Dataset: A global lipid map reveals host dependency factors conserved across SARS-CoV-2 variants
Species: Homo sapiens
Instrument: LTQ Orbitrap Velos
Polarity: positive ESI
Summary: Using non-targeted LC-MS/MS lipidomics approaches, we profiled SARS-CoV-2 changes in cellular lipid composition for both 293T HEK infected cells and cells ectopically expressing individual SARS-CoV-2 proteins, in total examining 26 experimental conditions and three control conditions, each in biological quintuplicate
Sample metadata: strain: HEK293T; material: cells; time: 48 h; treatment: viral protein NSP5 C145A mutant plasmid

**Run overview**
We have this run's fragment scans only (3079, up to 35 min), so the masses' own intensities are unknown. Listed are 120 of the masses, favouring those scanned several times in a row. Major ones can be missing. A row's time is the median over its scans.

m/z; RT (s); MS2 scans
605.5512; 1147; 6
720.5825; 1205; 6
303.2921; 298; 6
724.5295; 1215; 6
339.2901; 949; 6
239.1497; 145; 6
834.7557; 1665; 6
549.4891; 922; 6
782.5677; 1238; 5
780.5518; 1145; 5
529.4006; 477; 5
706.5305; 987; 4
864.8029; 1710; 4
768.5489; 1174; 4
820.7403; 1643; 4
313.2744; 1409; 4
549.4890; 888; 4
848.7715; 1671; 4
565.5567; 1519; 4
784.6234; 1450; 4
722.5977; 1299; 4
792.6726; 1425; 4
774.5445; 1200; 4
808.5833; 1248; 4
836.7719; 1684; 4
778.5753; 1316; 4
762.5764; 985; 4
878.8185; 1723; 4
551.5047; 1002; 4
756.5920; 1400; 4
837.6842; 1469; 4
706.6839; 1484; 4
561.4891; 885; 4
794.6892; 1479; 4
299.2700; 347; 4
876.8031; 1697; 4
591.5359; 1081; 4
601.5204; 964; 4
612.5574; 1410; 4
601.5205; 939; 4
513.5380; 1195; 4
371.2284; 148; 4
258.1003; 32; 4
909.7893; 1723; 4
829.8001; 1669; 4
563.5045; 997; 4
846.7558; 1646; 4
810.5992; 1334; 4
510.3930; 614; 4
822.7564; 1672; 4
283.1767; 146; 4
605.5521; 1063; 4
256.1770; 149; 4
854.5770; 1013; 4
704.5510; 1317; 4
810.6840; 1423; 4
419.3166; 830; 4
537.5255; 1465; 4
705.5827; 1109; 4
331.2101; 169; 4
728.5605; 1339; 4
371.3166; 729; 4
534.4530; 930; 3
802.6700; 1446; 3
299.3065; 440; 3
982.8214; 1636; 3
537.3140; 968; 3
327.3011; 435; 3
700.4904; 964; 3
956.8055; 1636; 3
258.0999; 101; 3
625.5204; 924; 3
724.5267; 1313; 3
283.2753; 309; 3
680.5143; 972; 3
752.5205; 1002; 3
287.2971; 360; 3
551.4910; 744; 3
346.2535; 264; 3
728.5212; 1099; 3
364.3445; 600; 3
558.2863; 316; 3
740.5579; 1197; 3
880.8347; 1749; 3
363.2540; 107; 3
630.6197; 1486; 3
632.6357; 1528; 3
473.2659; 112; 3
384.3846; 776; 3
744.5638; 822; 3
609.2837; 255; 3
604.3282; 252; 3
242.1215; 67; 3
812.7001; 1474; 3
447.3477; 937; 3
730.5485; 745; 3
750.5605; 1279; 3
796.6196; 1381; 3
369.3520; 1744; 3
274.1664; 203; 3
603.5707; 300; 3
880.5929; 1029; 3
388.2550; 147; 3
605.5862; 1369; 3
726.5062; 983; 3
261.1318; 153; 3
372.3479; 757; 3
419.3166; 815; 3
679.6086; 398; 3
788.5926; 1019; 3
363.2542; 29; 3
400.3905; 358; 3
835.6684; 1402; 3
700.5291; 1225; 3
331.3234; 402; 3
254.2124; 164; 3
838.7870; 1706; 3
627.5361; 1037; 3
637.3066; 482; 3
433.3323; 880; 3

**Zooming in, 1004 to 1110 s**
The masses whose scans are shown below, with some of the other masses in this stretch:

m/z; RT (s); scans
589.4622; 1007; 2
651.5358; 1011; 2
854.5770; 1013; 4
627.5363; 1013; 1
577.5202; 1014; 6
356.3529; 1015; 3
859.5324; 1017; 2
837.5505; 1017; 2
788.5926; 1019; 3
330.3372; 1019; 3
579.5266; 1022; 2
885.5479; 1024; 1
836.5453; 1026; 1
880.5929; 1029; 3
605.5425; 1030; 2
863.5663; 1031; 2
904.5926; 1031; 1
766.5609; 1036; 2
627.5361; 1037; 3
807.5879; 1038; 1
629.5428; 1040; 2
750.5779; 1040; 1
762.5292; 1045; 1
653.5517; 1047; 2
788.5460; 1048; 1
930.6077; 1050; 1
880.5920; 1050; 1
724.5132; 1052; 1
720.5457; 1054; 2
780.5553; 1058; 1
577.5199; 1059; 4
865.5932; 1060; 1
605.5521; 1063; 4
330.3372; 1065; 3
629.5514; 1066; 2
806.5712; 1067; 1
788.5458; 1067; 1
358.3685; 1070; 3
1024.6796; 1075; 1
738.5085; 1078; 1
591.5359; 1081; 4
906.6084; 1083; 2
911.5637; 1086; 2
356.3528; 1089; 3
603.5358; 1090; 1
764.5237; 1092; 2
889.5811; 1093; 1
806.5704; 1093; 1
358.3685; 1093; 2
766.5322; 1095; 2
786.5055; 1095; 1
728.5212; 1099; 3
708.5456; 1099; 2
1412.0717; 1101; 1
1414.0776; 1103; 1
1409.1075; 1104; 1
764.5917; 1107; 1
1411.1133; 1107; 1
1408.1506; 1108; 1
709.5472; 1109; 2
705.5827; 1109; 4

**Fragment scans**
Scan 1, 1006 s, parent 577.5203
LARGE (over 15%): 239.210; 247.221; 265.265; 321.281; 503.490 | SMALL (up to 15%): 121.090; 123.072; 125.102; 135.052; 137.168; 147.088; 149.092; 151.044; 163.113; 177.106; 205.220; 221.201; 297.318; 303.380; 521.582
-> Best ion formula, uncertain: C37H69O4+. Much of the strong signal is not assigned to this ion.

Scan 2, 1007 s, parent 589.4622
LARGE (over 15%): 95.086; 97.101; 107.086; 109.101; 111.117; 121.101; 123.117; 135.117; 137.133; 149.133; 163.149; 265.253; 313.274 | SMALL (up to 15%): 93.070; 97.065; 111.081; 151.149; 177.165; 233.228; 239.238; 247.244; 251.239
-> Ranked ion formulas (unconfirmed): C40H61O3+, score 0.77. Under C40H61O3+: fragments: 313.274 C19H37O3+, 265.253 C18H33O+, 239.238 C16H31O+, 233.228 C17H29+, 177.165 C13H21+, 163.149 C12H19+, 151.149 C11H19+, 149.133 C11H17+, 137.133 C10H17+, 135.117 C10H15+, 123.117 C9H15+, 121.101 C9H13+, 111.117 C8H15+, 111.081 C7H11O+, 109.101 C8H13+, 107.086 C8H11+, 97.101 C7H13+, 97.065 C6H9O+, 95.086 C7H11+, 93.070 C7H9+. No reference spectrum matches.

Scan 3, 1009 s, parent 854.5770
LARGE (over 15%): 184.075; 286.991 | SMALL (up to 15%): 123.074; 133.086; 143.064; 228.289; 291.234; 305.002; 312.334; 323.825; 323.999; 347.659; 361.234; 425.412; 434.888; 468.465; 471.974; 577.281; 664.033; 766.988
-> Best ion formula, uncertain: C43H85NO13P+. A better scan would help confirm this.

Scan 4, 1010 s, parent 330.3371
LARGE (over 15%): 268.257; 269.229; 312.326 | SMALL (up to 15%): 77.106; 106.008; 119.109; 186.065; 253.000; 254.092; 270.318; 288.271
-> Best ion formula, uncertain: C20H44NO2+. Much of the strong signal is not assigned to this ion.

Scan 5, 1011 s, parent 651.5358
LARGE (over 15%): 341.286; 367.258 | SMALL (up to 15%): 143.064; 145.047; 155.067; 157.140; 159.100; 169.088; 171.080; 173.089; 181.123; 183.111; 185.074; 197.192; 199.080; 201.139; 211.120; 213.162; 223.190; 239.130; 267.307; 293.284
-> Best ion formula, uncertain: C43H71O4+. A better scan would help confirm this. Confidence 0.73.
Peak assignments:
  341.286 = C24H37O+
  293.284 = C20H37O+
  181.123 = C11H17O2+
  171.080 = C12H11O+

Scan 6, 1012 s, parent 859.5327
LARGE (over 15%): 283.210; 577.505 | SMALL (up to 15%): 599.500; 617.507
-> Best ion formula, uncertain: C43H81NaO13P+. This ion alone may not settle the call. Much of the strong signal is not assigned to this ion.

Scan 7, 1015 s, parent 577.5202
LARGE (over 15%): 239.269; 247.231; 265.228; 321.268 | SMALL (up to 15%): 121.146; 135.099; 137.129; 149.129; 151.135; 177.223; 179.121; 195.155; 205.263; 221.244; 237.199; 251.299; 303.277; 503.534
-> Best ion formula, uncertain: C37H69O4+. Much of the strong signal is not assigned to this ion.

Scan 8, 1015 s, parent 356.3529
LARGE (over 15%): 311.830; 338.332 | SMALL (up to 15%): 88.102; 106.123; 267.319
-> Best ion formula, uncertain: C22H46NO2+. Much of the strong signal is not assigned to this ion.

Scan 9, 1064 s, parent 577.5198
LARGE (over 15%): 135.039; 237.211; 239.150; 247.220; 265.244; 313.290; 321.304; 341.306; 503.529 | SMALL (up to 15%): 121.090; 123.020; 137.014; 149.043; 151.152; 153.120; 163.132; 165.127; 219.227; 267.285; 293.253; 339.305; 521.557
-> Ion formula C37H69O4+; adduct and structure open. Much of the strong signal is not assigned to this ion.

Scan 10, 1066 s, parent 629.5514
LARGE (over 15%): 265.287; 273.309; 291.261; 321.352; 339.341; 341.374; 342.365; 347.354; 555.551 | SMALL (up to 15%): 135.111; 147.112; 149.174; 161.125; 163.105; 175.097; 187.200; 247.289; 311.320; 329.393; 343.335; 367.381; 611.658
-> Ion formula C41H73O4+; adduct and structure open. A better scan would help confirm this. Much of the strong signal is not assigned to this ion.

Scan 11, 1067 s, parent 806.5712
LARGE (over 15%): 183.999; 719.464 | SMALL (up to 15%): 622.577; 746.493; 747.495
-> Best ion formula, uncertain: C46H81NO8P+.

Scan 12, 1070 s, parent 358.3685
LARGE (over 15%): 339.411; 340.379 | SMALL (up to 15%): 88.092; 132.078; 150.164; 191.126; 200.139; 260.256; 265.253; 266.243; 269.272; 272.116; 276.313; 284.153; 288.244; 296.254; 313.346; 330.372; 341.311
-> Best ion formula, uncertain: C22H48NO2+.

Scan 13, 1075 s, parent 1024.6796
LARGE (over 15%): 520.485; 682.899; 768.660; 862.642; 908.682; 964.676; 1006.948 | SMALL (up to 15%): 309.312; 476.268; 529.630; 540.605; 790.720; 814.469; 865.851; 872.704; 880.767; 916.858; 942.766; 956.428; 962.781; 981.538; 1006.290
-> Best ion formula, uncertain: C52H98NO18+. A better scan would help confirm this. Much of the strong signal is not assigned to this ion.

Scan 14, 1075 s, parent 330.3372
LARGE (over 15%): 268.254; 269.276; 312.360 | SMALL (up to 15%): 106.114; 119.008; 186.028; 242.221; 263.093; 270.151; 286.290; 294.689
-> Best ion formula, uncertain: C20H44NO2+. Much of the strong signal is not assigned to this ion.

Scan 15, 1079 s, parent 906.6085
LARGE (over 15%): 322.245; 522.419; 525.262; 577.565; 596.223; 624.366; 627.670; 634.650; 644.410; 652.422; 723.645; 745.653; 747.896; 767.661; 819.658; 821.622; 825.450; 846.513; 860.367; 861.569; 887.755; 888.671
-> Best ion formula, uncertain: C47H89NO13P+.

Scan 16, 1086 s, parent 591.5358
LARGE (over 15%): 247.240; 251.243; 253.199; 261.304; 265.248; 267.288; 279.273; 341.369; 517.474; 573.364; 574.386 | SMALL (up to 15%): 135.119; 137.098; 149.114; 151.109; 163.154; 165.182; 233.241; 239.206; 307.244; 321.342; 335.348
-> Best ion formula, uncertain: C38H71O4+. Much of the strong signal is not assigned to this ion.

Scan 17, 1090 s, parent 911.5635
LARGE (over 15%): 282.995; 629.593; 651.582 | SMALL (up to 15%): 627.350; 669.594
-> C47H85NaO13P+; most likely C47H85O13P as [M+Na]+. No structure assigned. A better scan would help confirm this. Confidence 0.72.
Peak assignments:
  651.582 = C39H81NaO3P+

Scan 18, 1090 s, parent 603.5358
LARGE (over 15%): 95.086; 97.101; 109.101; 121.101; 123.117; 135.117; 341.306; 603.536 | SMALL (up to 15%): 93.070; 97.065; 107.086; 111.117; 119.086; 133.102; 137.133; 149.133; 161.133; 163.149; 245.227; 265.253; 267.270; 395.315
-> C39H71O4+; most likely C39H72O5 as [M+H-H2O]+. No structure assigned. Confidence 0.89.
Peak assignments:
  603.536 = C39H71O4+ (precursor)
  395.315 = C24H43O4+
  341.306 = C21H41O3+
  267.270 = C18H35O+
  265.253 = C18H33O+
  245.227 = C18H29+
  163.149 = C12H19+
  161.133 = C12H17+
  149.133 = C11H17+
  137.133 = C10H17+
  135.117 = C10H15+
  133.102 = C10H13+
  123.117 = C9H15+
  121.101 = C9H13+
  119.086 = C9H11+
  111.117 = C8H15+
  109.101 = C8H13+
  107.086 = C8H11+
  97.101 = C7H13+
  97.065 = C6H9O+
  95.086 = C7H11+
  93.070 = C7H9+

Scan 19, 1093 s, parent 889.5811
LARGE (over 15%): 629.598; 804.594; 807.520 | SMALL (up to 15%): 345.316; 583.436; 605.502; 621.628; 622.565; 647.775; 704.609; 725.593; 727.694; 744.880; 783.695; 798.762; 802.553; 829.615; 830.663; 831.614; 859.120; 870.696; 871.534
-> Best ion formula, uncertain: C47H86O13P+. A better scan would help confirm this.

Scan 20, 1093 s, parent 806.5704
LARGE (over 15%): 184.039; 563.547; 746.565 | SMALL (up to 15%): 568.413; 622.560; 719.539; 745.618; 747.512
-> A weak lead: PC 38:6, C46H80NO8P, [M+H]+. A better scan would help confirm this. Confidence 0.67.
Peak assignments:
  746.565 = C45H79O6P+•
  719.539 = C43H76O6P+ loss of C3H5NO2
  184.039 = C11H6NO2+

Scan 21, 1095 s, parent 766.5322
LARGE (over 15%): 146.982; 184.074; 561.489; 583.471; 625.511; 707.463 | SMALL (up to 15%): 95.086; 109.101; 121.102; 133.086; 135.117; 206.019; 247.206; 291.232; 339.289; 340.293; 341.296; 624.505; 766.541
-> Precursor loses C2H8NO4P to 625.511. Low-mass fragments fit 95.086 C7H11+. No formula scored well. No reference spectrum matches.

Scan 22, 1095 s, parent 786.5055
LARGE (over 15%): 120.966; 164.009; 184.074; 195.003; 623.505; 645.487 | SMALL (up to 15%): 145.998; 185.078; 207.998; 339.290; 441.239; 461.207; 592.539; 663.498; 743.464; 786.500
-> Best ion formula, uncertain: C43H74NNaO8P+. Confidence 0.80. Likely class: Glycerophospholipids.
Peak assignments:
  786.500 = C43H74NNaO8P+ (precursor)
  743.464 = C41H69NaO8P+ loss of C2H5N
  645.487 = C41H66NaO4+
  461.207 = C23H35NaO6P+
  339.290 = C21H39O3+
  207.998 = C3H8NNaO6P+
  195.003 = C3H9NaO6P+
  164.009 = C2H8NNaO4P+

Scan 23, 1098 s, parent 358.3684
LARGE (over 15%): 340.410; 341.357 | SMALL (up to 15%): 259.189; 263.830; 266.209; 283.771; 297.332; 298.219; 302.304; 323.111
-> Best ion formula, uncertain: C22H48NO2+. Much of the strong signal is not assigned to this ion.

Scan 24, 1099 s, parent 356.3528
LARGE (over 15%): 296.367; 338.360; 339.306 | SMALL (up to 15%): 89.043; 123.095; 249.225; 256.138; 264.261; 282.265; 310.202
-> Best ion formula, uncertain: C22H46NO2+. Much of the strong signal is not assigned to this ion.

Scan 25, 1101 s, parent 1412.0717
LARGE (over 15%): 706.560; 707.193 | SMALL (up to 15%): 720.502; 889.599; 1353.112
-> Best ion formula, uncertain: C76H153N2O16P2+. This ion alone may not settle the call. Much of the strong signal is not assigned to this ion.

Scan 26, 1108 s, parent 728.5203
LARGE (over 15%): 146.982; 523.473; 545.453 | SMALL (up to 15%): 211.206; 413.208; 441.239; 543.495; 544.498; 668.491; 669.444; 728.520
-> C38H76NNaO8P+; most likely C38H76NO8P as [M+Na]+. No structure assigned. Confidence 0.90.
Peak assignments:
  728.520 = C38H76NNaO8P+ (precursor)
  146.982 = C2H5NaO4P+

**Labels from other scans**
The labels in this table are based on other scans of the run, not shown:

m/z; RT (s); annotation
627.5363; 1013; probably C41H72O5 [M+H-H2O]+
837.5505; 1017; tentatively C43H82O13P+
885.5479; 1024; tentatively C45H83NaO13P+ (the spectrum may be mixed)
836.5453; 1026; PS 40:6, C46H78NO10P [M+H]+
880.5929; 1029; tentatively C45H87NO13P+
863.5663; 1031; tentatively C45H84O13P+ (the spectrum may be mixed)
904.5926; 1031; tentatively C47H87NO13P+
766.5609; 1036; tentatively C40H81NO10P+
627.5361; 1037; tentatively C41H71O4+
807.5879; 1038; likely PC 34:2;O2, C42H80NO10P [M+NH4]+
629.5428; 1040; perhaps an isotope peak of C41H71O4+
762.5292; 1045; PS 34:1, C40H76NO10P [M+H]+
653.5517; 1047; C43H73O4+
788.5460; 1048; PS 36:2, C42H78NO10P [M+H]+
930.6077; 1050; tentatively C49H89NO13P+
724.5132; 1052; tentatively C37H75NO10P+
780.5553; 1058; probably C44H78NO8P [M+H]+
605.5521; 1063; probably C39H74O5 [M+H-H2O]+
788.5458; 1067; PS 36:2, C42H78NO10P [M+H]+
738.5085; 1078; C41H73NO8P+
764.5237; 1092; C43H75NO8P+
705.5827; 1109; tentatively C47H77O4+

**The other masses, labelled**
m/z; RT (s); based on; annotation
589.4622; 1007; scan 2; no label
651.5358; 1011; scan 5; tentatively C43H71O4+
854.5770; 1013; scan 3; tentatively C43H85NO13P+
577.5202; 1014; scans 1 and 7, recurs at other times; tentatively C37H69O4+ (the spectrum may be mixed) (perhaps background, or a peak's tail)
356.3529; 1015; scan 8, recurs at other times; tentatively C22H46NO2+ (the spectrum may be mixed) (perhaps background, or a peak's tail)
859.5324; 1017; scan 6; tentatively C43H81NaO13P+ (the spectrum may be mixed)
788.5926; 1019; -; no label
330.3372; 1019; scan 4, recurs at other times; tentatively C20H44NO2+ (the spectrum may be mixed) (perhaps background, or a peak's tail)
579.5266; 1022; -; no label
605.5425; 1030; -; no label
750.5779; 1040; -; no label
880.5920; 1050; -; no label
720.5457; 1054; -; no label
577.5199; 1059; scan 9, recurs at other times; probably C37H69O4+ (the spectrum may be mixed) (perhaps background, or a peak's tail)
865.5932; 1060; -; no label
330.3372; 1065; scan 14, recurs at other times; tentatively C20H44NO2+ (the spectrum may be mixed) (perhaps background, or a peak's tail)
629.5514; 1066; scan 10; probably C41H73O4+ (the spectrum may be mixed)
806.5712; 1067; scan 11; tentatively C46H81NO8P+
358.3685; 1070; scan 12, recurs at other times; tentatively C22H48NO2+ (perhaps background, or a peak's tail)
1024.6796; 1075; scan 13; tentatively C52H98NO18+ (the spectrum may be mixed)
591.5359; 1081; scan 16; tentatively C38H71O4+ (the spectrum may be mixed)
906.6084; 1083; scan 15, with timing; probably [M+NH4]+ of the molecule that gives 911.5637 (C47H85O13P)
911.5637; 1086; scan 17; probably C47H85O13P [M+Na]+
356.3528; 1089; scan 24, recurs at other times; tentatively C22H46NO2+ (the spectrum may be mixed) (perhaps background, or a peak's tail)
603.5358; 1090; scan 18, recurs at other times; probably C39H72O5 [M+H-H2O]+ (perhaps background, or a peak's tail)
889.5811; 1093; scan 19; tentatively C47H86O13P+
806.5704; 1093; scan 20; tentatively PC 38:6, C46H80NO8P [M+H]+
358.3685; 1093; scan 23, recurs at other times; tentatively C22H48NO2+ (the spectrum may be mixed) (perhaps background, or a peak's tail)
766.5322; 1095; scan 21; no label
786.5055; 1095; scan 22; tentatively C43H74NNaO8P+
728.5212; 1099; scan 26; probably C38H76NO8P [M+Na]+
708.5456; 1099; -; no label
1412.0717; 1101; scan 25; tentatively C76H153N2O16P2+ (the spectrum may be mixed)
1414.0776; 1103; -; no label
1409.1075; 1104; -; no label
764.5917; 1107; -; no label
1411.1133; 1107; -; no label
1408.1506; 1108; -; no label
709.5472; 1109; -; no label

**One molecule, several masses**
- At 1086 s, 2 masses probably come from one molecule, C47H85O13P: 911.5637 [M+Na]+ and 906.6084 [M+NH4]+.